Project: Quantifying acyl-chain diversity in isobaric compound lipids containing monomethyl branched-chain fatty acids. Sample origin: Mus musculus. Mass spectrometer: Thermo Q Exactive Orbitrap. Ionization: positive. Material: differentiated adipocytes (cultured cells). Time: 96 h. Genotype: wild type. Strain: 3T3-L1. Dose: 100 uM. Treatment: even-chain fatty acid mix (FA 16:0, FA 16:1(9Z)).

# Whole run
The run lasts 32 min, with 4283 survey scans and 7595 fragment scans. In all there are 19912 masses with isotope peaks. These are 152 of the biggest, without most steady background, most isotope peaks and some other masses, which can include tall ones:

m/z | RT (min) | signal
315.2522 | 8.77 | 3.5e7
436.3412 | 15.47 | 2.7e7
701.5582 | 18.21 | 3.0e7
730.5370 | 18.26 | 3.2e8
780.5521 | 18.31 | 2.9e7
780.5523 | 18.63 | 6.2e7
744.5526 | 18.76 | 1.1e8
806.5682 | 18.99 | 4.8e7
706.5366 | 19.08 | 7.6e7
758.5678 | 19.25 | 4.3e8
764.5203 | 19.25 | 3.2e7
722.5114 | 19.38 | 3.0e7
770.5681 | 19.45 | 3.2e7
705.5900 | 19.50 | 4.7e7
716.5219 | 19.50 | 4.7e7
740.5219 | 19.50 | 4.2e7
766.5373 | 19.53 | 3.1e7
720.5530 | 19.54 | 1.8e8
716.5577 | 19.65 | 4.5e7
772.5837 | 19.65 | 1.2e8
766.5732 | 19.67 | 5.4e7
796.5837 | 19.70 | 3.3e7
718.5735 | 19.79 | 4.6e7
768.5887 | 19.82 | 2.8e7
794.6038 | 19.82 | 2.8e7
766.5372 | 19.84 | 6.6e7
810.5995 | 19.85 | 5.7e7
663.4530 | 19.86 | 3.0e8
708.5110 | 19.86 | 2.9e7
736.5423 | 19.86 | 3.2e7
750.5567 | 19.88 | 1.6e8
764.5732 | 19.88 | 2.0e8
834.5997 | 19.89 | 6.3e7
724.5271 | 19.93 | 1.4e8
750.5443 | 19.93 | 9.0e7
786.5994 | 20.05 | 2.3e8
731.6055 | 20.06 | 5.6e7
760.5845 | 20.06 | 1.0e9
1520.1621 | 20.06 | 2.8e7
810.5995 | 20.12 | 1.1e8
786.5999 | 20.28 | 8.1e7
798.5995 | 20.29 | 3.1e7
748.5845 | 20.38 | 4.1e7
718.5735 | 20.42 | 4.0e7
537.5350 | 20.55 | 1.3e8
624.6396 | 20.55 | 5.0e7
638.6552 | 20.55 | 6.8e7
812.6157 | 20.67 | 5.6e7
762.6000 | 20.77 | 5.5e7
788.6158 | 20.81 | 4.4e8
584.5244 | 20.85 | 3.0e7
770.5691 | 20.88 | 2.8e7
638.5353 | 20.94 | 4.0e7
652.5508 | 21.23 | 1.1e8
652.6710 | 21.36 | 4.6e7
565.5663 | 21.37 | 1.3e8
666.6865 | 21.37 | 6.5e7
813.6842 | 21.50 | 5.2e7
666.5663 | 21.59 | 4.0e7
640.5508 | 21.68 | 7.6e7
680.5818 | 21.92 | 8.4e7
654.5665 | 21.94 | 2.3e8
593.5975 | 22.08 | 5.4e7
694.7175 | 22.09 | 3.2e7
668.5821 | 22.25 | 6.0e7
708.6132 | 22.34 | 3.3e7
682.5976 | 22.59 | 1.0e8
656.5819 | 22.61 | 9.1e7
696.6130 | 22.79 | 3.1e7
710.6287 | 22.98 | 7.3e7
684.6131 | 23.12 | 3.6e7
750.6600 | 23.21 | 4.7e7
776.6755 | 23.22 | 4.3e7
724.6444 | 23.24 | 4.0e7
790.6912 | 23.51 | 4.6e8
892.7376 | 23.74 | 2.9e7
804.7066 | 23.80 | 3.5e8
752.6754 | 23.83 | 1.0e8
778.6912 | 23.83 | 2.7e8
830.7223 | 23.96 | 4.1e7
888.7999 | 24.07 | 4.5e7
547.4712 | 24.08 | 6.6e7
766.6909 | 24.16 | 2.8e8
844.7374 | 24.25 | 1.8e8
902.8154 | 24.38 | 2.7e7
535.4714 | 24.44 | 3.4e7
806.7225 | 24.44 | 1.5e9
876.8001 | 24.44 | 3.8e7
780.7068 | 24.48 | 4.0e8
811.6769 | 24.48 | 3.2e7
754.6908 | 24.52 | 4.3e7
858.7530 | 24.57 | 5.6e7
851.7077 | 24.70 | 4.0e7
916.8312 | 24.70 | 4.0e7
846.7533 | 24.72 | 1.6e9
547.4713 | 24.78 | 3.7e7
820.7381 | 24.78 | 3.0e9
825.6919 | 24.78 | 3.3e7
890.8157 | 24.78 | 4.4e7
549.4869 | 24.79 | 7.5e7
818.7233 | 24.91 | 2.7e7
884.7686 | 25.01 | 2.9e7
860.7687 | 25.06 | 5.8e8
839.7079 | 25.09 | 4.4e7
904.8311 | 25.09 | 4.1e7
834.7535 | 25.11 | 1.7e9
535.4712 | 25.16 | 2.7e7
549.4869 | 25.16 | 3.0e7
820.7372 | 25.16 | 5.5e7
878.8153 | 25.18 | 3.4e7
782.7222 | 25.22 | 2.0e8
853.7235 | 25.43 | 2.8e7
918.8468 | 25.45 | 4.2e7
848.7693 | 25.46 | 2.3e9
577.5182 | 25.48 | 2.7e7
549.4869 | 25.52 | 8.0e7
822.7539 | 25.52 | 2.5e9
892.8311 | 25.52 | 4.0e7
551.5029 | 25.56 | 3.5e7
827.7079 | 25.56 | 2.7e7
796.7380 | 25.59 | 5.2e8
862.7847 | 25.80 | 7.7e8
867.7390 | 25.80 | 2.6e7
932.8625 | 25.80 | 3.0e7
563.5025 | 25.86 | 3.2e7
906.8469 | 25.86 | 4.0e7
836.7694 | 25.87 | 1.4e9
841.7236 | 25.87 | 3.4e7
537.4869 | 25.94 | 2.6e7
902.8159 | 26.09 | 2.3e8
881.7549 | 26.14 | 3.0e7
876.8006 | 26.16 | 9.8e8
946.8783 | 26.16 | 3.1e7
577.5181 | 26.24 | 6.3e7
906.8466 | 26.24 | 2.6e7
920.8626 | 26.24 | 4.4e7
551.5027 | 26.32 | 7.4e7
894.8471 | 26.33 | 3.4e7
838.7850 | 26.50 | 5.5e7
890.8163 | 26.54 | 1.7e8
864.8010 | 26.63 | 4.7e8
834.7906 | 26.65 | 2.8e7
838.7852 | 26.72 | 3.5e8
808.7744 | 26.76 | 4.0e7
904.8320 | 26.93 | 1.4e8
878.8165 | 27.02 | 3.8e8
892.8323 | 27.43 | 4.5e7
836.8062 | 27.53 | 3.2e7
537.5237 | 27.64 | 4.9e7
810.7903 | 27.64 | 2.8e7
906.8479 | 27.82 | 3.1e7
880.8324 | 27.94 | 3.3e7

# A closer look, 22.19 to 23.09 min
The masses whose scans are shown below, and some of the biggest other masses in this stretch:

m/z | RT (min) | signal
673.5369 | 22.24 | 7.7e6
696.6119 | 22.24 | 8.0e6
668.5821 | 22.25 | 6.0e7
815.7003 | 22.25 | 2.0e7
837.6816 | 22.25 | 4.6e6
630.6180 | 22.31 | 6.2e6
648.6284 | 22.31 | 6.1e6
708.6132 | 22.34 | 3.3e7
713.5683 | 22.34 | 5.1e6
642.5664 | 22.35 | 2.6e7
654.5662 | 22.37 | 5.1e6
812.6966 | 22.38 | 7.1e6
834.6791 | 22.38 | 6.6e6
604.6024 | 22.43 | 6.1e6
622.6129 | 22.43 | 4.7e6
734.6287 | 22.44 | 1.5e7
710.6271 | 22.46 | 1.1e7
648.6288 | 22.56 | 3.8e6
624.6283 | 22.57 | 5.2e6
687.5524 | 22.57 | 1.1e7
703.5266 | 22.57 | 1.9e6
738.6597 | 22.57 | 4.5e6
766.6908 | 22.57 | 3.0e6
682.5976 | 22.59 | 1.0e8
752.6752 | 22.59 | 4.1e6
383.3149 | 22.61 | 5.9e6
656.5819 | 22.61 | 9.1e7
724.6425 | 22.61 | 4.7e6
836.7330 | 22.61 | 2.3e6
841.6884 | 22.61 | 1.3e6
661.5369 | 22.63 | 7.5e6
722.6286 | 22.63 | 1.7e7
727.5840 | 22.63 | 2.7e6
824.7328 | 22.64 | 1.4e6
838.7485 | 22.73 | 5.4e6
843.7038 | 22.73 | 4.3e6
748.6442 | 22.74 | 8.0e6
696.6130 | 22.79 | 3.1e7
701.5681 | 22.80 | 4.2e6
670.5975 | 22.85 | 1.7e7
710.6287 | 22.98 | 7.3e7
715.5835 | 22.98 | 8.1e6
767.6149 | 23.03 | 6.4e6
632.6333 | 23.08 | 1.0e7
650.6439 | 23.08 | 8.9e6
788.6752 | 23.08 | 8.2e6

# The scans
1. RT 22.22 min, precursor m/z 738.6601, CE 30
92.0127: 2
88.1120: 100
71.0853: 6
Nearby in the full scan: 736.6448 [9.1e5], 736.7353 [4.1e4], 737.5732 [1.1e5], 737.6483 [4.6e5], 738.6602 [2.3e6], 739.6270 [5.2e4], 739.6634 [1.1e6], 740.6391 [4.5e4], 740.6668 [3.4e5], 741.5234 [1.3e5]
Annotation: The ion is best explained as C45H88NO6+.
Assigned peaks:
- 71.0853: C5H11+

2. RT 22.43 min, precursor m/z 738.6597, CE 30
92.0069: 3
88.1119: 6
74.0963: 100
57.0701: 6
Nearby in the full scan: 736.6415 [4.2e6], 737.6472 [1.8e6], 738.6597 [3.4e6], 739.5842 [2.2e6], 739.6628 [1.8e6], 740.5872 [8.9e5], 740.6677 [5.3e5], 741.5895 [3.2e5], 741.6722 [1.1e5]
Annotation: Ion formula probably C45H88NO6+.
Assigned peaks:
- 57.0701: C4H9+

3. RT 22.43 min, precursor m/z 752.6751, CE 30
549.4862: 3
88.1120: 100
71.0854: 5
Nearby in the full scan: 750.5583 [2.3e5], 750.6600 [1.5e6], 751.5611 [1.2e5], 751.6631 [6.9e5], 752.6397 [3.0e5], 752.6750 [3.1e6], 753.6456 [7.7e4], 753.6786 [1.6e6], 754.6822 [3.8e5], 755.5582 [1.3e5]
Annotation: Ion formula probably C46H90NO6+.
Assigned peaks:
- 71.0854: C5H11+

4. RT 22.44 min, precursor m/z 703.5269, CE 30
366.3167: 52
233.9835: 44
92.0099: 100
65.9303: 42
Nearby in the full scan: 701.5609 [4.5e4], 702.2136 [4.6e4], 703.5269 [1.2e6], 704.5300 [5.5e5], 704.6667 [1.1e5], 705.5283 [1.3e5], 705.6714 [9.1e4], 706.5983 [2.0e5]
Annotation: Ion formula C41H76KO6+; adduct and structure open. This ion alone may not settle the call. Some main peaks are unassigned, so the spectrum may be mixed.

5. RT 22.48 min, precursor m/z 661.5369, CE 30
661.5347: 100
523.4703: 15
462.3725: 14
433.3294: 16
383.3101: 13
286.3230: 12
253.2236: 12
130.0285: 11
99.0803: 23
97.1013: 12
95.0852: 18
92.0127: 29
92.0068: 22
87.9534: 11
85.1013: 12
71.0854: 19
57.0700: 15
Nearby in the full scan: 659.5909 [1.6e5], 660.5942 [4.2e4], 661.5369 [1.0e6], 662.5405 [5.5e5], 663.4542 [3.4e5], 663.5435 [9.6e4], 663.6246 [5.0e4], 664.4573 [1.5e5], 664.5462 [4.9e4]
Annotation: Ion formula C39H74NaO6+; adduct and structure open. This scan alone may not settle the call.

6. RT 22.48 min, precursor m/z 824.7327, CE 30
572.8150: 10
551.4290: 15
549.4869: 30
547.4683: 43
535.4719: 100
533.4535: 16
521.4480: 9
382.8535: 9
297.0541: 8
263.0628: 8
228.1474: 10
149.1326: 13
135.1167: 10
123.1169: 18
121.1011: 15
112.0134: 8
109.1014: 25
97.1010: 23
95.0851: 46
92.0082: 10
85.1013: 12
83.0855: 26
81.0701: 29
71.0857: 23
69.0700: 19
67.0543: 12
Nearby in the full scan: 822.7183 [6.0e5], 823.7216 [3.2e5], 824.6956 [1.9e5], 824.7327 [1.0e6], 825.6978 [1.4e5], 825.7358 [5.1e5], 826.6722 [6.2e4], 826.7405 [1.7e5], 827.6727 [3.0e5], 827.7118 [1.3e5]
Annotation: Ion formula probably C50H98NO7+.
Assigned peaks:
- 549.4869: C35H65O4+
- 535.4719: C34H63O4+
- 149.1326: C11H17+
- 135.1167: C10H15+
- 123.1169: C9H15+
- 121.1011: C9H13+
- 109.1014: C8H13+
- 97.1010: C7H13+
- 95.0851: C7H11+
- 85.1013: C6H13+
- 83.0855: C6H11+
- 81.0701: C6H9+
- 71.0857: C5H11+
- 69.0700: C5H9+
- 67.0543: C5H7+

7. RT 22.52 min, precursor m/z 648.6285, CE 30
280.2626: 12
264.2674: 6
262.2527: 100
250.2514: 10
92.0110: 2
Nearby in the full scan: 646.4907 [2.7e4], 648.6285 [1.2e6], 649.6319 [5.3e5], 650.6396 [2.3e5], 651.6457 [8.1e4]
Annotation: Tentatively the lipid Cer 42:2;O2 (C42H81NO3, [M+H]+).
Assigned peaks:
- 280.2626: C18H34NO+
- 264.2674: C18H34N+
- 262.2527: C18H32N+
- 250.2514: C17H32N+

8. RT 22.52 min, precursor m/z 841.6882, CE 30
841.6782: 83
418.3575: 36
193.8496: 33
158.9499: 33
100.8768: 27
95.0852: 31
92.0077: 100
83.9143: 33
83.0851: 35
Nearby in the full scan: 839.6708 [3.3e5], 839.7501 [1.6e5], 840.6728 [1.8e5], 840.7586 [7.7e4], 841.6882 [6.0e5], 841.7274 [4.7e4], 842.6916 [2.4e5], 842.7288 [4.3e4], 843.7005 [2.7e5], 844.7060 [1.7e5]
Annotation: Ion formula probably C51H94NaO7+. This ion alone may not settle the call.

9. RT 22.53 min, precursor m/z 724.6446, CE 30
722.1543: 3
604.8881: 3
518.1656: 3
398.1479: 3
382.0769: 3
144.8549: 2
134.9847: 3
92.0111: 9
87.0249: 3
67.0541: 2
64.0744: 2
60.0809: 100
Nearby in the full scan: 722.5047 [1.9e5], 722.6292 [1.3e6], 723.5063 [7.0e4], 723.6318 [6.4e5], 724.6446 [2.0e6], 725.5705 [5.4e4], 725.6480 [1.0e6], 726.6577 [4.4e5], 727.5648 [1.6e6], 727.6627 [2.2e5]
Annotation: Ion formula probably C44H86NO6+. This scan alone may not settle the call.
Assigned peaks:
- 60.0809: C3H10N+

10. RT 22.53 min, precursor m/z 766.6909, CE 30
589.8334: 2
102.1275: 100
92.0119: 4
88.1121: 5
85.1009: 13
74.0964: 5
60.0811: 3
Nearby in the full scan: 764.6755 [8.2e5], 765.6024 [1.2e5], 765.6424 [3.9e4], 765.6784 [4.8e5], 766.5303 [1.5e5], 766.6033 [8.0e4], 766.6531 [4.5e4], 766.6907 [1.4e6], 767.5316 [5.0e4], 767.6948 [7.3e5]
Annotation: By mass alone: 102.1275 C6H16N+, 88.1121 C5H14N+, 85.1009 C6H13+. Formula: undetermined. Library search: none.

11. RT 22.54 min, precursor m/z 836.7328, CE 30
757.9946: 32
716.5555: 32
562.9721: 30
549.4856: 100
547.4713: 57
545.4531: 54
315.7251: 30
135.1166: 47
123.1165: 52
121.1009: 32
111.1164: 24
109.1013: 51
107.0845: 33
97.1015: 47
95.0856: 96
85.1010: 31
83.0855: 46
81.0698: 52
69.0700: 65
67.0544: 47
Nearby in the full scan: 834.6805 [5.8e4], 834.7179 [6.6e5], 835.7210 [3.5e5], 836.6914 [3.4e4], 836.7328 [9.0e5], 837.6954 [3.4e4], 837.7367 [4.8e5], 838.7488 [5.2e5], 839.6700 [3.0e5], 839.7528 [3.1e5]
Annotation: C51H98NO7+; most likely C51H94O7 as [M+NH4]+. No structure assigned. Class: Glycerolipids.
Assigned peaks:
- 549.4856: C35H65O4+
- 547.4713: C35H63O4+
- 135.1166: C10H15+
- 123.1165: C9H15+
- 121.1009: C9H13+
- 111.1164: C8H15+
- 109.1013: C8H13+
- 107.0845: C8H11+
- 97.1015: C7H13+
- 95.0856: C7H11+
- 85.1010: C6H13+
- 83.0855: C6H11+
- 81.0698: C6H9+
- 69.0700: C5H9+
- 67.0544: C5H7+

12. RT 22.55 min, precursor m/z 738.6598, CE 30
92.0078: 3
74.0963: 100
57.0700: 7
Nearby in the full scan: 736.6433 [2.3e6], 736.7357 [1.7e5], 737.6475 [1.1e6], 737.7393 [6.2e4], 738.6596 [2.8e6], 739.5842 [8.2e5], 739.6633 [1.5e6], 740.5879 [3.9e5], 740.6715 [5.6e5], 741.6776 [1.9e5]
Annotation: Ion formula probably C45H88NO6+. This scan alone may not settle the call.
Assigned peaks:
- 57.0700: C4H9+

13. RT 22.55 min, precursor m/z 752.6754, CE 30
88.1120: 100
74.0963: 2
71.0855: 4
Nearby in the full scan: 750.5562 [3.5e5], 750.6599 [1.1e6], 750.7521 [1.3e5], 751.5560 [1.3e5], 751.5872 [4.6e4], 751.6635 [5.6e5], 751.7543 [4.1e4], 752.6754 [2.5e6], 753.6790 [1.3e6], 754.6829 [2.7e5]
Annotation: Ion formula probably C46H90NO6+.
Assigned peaks:
- 71.0855: C5H11+

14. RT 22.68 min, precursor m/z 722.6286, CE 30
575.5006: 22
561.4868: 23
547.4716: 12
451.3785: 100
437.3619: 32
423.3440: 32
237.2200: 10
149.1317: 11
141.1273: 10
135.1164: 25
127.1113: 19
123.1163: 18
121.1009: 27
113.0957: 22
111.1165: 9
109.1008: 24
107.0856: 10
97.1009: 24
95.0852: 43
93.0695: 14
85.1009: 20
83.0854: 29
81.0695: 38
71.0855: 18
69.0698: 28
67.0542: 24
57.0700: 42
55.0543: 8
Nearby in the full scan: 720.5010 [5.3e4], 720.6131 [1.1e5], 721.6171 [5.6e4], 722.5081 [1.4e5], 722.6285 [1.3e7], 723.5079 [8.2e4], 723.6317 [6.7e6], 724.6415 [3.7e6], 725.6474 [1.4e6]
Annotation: Lipid: TG 41:2 (C44H80O6, [M+NH4]+). Only the total of carbons and double bonds is known.
Assigned peaks:
- 575.5006: C37H67O4+
- 561.4868: C36H65O4+
- 547.4716: C35H63O4+
- 451.3785: C28H51O4+
- 437.3619: C27H49O4+
- 237.2200: C16H29O+
- 149.1317: C11H17+
- 141.1273: C9H17O+
- 135.1164: C10H15+
- 127.1113: C8H15O+
- 123.1163: C9H15+
- 121.1009: C9H13+
- 113.0957: C7H13O+
- 111.1165: C8H15+
- 109.1008: C8H13+
- 107.0856: C8H11+
- 97.1009: C7H13+
- 95.0852: C7H11+
- 93.0695: C7H9+
- 85.1009: C6H13+
- 83.0854: C6H11+
- 81.0695: C6H9+
- 71.0855: C5H11+
- 69.0698: C5H9+
- 67.0542: C5H7+
- 57.0700: C4H9+
- 55.0543: C4H7+

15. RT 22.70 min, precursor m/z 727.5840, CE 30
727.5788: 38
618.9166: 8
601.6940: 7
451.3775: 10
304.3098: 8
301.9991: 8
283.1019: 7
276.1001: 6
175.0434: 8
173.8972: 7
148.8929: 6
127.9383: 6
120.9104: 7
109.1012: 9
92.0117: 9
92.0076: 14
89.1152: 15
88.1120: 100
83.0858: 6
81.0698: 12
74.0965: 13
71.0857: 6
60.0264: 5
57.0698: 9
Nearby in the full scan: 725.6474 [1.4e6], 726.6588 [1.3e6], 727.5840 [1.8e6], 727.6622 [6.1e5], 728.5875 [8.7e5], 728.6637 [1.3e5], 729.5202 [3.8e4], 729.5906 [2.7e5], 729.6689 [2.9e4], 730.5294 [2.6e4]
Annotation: Appears at about the same time as scan 14, and together they fit one molecule, C44H80O6, as [M+NH4]+ there and [M+Na]+ here. The ion is then C44H80NaO6+.

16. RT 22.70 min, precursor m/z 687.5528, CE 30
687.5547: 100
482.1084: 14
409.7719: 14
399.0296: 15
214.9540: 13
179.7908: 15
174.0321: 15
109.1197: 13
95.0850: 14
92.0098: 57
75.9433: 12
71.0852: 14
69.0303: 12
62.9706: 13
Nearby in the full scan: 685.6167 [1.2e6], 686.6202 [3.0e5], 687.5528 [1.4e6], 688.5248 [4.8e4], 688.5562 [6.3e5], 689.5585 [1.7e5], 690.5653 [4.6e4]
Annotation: This mass peaks at the same time as that of scan 4, and the two masses fit one molecule, C41H76O6, as [M+K]+ there and [M+Na]+ here. That would make the ion C41H76NaO6+.

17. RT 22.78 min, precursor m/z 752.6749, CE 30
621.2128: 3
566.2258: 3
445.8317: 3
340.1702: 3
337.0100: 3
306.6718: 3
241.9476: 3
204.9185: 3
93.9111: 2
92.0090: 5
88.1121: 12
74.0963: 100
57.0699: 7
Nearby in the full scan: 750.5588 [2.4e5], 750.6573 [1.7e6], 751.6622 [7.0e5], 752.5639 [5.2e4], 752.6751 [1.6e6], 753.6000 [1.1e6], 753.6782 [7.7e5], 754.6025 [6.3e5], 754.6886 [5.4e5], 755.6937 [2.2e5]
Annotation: Ion formula probably C46H90NO6+.
Assigned peaks:
- 57.0699: C4H9+

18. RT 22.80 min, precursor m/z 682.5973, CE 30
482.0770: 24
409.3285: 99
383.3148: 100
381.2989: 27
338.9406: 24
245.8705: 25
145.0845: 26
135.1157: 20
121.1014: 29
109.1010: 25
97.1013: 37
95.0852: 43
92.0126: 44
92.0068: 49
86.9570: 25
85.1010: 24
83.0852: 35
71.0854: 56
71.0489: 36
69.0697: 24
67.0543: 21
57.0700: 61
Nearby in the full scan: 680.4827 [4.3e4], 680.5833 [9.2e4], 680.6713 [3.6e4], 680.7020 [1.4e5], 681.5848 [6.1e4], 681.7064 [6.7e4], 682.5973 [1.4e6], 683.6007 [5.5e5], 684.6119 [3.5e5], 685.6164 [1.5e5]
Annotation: This mass peaks at the same time as that of scan 4, and the two masses fit one molecule, C41H76O6, as [M+K]+ there and [M+NH4]+ here. So this ion is probably C41H80NO6+.
Assigned peaks:
- 383.3148: C23H43O4+
- 381.2989: C23H41O4+
- 135.1157: C10H15+
- 121.1014: C9H13+
- 109.1010: C8H13+
- 97.1013: C7H13+
- 95.0852: C7H11+
- 85.1010: C6H13+
- 83.0852: C6H11+
- 71.0854: C5H11+
- 71.0489: C4H7O+
- 69.0697: C5H9+
- 67.0543: C5H7+
- 57.0700: C4H9+

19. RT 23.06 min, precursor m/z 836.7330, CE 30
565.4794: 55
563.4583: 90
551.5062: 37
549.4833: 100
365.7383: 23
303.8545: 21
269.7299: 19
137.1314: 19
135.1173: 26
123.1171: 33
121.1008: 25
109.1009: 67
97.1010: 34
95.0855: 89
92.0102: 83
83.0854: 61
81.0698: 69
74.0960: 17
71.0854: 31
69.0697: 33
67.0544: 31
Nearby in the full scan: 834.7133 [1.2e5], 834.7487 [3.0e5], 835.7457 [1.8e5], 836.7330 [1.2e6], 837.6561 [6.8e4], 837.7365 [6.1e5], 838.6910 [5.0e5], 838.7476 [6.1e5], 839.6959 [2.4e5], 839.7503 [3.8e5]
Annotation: Ion formula probably C51H98NO7+. Class: Glycerolipids.
Assigned peaks:
- 565.4794: C35H65O5+
- 137.1314: C10H17+
- 135.1173: C10H15+
- 123.1171: C9H15+
- 121.1008: C9H13+
- 109.1009: C8H13+
- 97.1010: C7H13+
- 95.0855: C7H11+
- 83.0854: C6H11+
- 81.0698: C6H9+
- 71.0854: C5H11+
- 69.0697: C5H9+
- 67.0544: C5H7+

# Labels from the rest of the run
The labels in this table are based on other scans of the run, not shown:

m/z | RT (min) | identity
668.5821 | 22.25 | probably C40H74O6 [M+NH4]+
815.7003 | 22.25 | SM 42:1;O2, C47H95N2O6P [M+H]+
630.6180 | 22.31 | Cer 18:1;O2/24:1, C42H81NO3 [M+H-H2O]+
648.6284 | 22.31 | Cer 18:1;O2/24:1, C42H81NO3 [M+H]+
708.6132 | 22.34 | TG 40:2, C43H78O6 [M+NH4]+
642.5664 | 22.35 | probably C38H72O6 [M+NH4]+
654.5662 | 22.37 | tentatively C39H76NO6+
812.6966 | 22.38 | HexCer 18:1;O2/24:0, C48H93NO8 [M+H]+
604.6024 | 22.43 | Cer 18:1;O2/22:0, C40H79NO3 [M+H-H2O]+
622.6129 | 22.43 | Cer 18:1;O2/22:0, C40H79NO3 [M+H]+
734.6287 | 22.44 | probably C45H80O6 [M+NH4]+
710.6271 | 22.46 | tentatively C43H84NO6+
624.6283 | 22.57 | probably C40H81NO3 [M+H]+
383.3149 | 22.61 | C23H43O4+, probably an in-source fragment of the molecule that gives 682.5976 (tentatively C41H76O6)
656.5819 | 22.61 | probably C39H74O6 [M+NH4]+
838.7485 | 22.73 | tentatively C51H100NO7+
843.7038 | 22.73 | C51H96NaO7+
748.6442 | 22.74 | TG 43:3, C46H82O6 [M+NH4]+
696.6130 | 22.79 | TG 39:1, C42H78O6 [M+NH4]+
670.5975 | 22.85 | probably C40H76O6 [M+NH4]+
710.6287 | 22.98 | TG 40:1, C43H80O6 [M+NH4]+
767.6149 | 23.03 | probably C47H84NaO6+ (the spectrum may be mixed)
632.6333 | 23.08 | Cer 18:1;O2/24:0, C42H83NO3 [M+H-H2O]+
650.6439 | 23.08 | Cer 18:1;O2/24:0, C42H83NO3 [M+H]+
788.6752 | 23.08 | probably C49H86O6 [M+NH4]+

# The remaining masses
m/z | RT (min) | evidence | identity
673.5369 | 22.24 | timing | probably [M+Na]+ of the molecule that gives 668.5821 (C40H74O6)
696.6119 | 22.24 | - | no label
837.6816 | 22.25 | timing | probably [M+Na]+ of the molecule that gives 815.7003 (SM 42:1;O2)
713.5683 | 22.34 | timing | probably [M+Na]+ of the molecule that gives 708.6132 (TG 40:2)
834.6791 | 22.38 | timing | probably [M+Na]+ of the molecule that gives 812.6966 (HexCer 18:1;O2/24:0)
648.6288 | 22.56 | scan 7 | tentatively Cer 42:2;O2, C42H81NO3 [M+H]+
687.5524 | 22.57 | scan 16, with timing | probably [M+Na]+ of the molecule that gives 682.5976 (tentatively C41H76O6)
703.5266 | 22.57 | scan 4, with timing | probably [M+K]+ of the molecule that gives 682.5976 (tentatively C41H76O6)
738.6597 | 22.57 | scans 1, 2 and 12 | C45H88NO6+
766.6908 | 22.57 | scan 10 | no label
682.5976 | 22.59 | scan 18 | tentatively C41H80NO6+, which with 687.5524, 703.5266 and 383.3149 fits [M+NH4]+ of C41H76O6
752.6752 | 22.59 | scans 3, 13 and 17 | tentatively C46H90NO6+
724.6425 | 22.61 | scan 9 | tentatively C44H86NO6+
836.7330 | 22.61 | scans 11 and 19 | probably C51H94O7 [M+NH4]+
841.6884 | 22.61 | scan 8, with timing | probably [M+Na]+ of the molecule that gives 836.7330 (C51H94O7)
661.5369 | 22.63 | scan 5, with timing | probably [M+Na]+ of the molecule that gives 656.5819 (C39H74O6)
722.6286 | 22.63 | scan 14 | TG 41:2, C44H80O6 [M+NH4]+
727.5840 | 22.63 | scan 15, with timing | probably [M+Na]+ of the molecule that gives 722.6286 (TG 41:2)
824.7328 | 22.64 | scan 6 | tentatively C50H98NO7+
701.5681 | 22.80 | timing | probably [M+Na]+ of the molecule that gives 696.6130 (TG 39:1)
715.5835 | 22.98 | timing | probably [M+Na]+ of the molecule that gives 710.6287 (TG 40:1)

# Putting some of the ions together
- At 22.25 min, 2 masses probably come from one molecule, SM 42:1;O2 (C47H95N2O6P): 815.7003 [M+H]+ and 837.6816 [M+Na]+.
- At 22.25 min, 2 masses probably come from one molecule, C40H74O6: 668.5821 [M+NH4]+ and 673.5369 [M+Na]+.
- At 22.34 min, 2 masses probably come from one molecule, TG 40:2 (C43H78O6): 708.6132 [M+NH4]+ and 713.5683 [M+Na]+.
- At 22.38 min, 2 masses probably come from one molecule, HexCer 18:1;O2/24:0 (C48H93NO8): 812.6966 [M+H]+ and 834.6791 [M+Na]+.
- At 22.59 min, 4 masses probably come from one molecule, C41H76O6: 682.5976 [M+NH4]+, 687.5524 [M+Na]+, 703.5266 [M+K]+ and 383.3149 fragment.
- At 22.61 min, 2 masses probably come from one molecule, C51H94O7: 836.7330 [M+NH4]+ and 841.6884 [M+Na]+.
- At 22.61 min, 2 masses probably come from one molecule, C39H74O6: 656.5819 [M+NH4]+ and 661.5369 [M+Na]+.
- At 22.63 min, 2 masses probably come from one molecule, TG 41:2 (C44H80O6): 722.6286 [M+NH4]+ and 727.5840 [M+Na]+.
- At 22.79 min, 2 masses probably come from one molecule, TG 39:1 (C42H78O6): 696.6130 [M+NH4]+ and 701.5681 [M+Na]+.
- At 22.98 min, 2 masses probably come from one molecule, TG 40:1 (C43H80O6): 710.6287 [M+NH4]+ and 715.5835 [M+Na]+.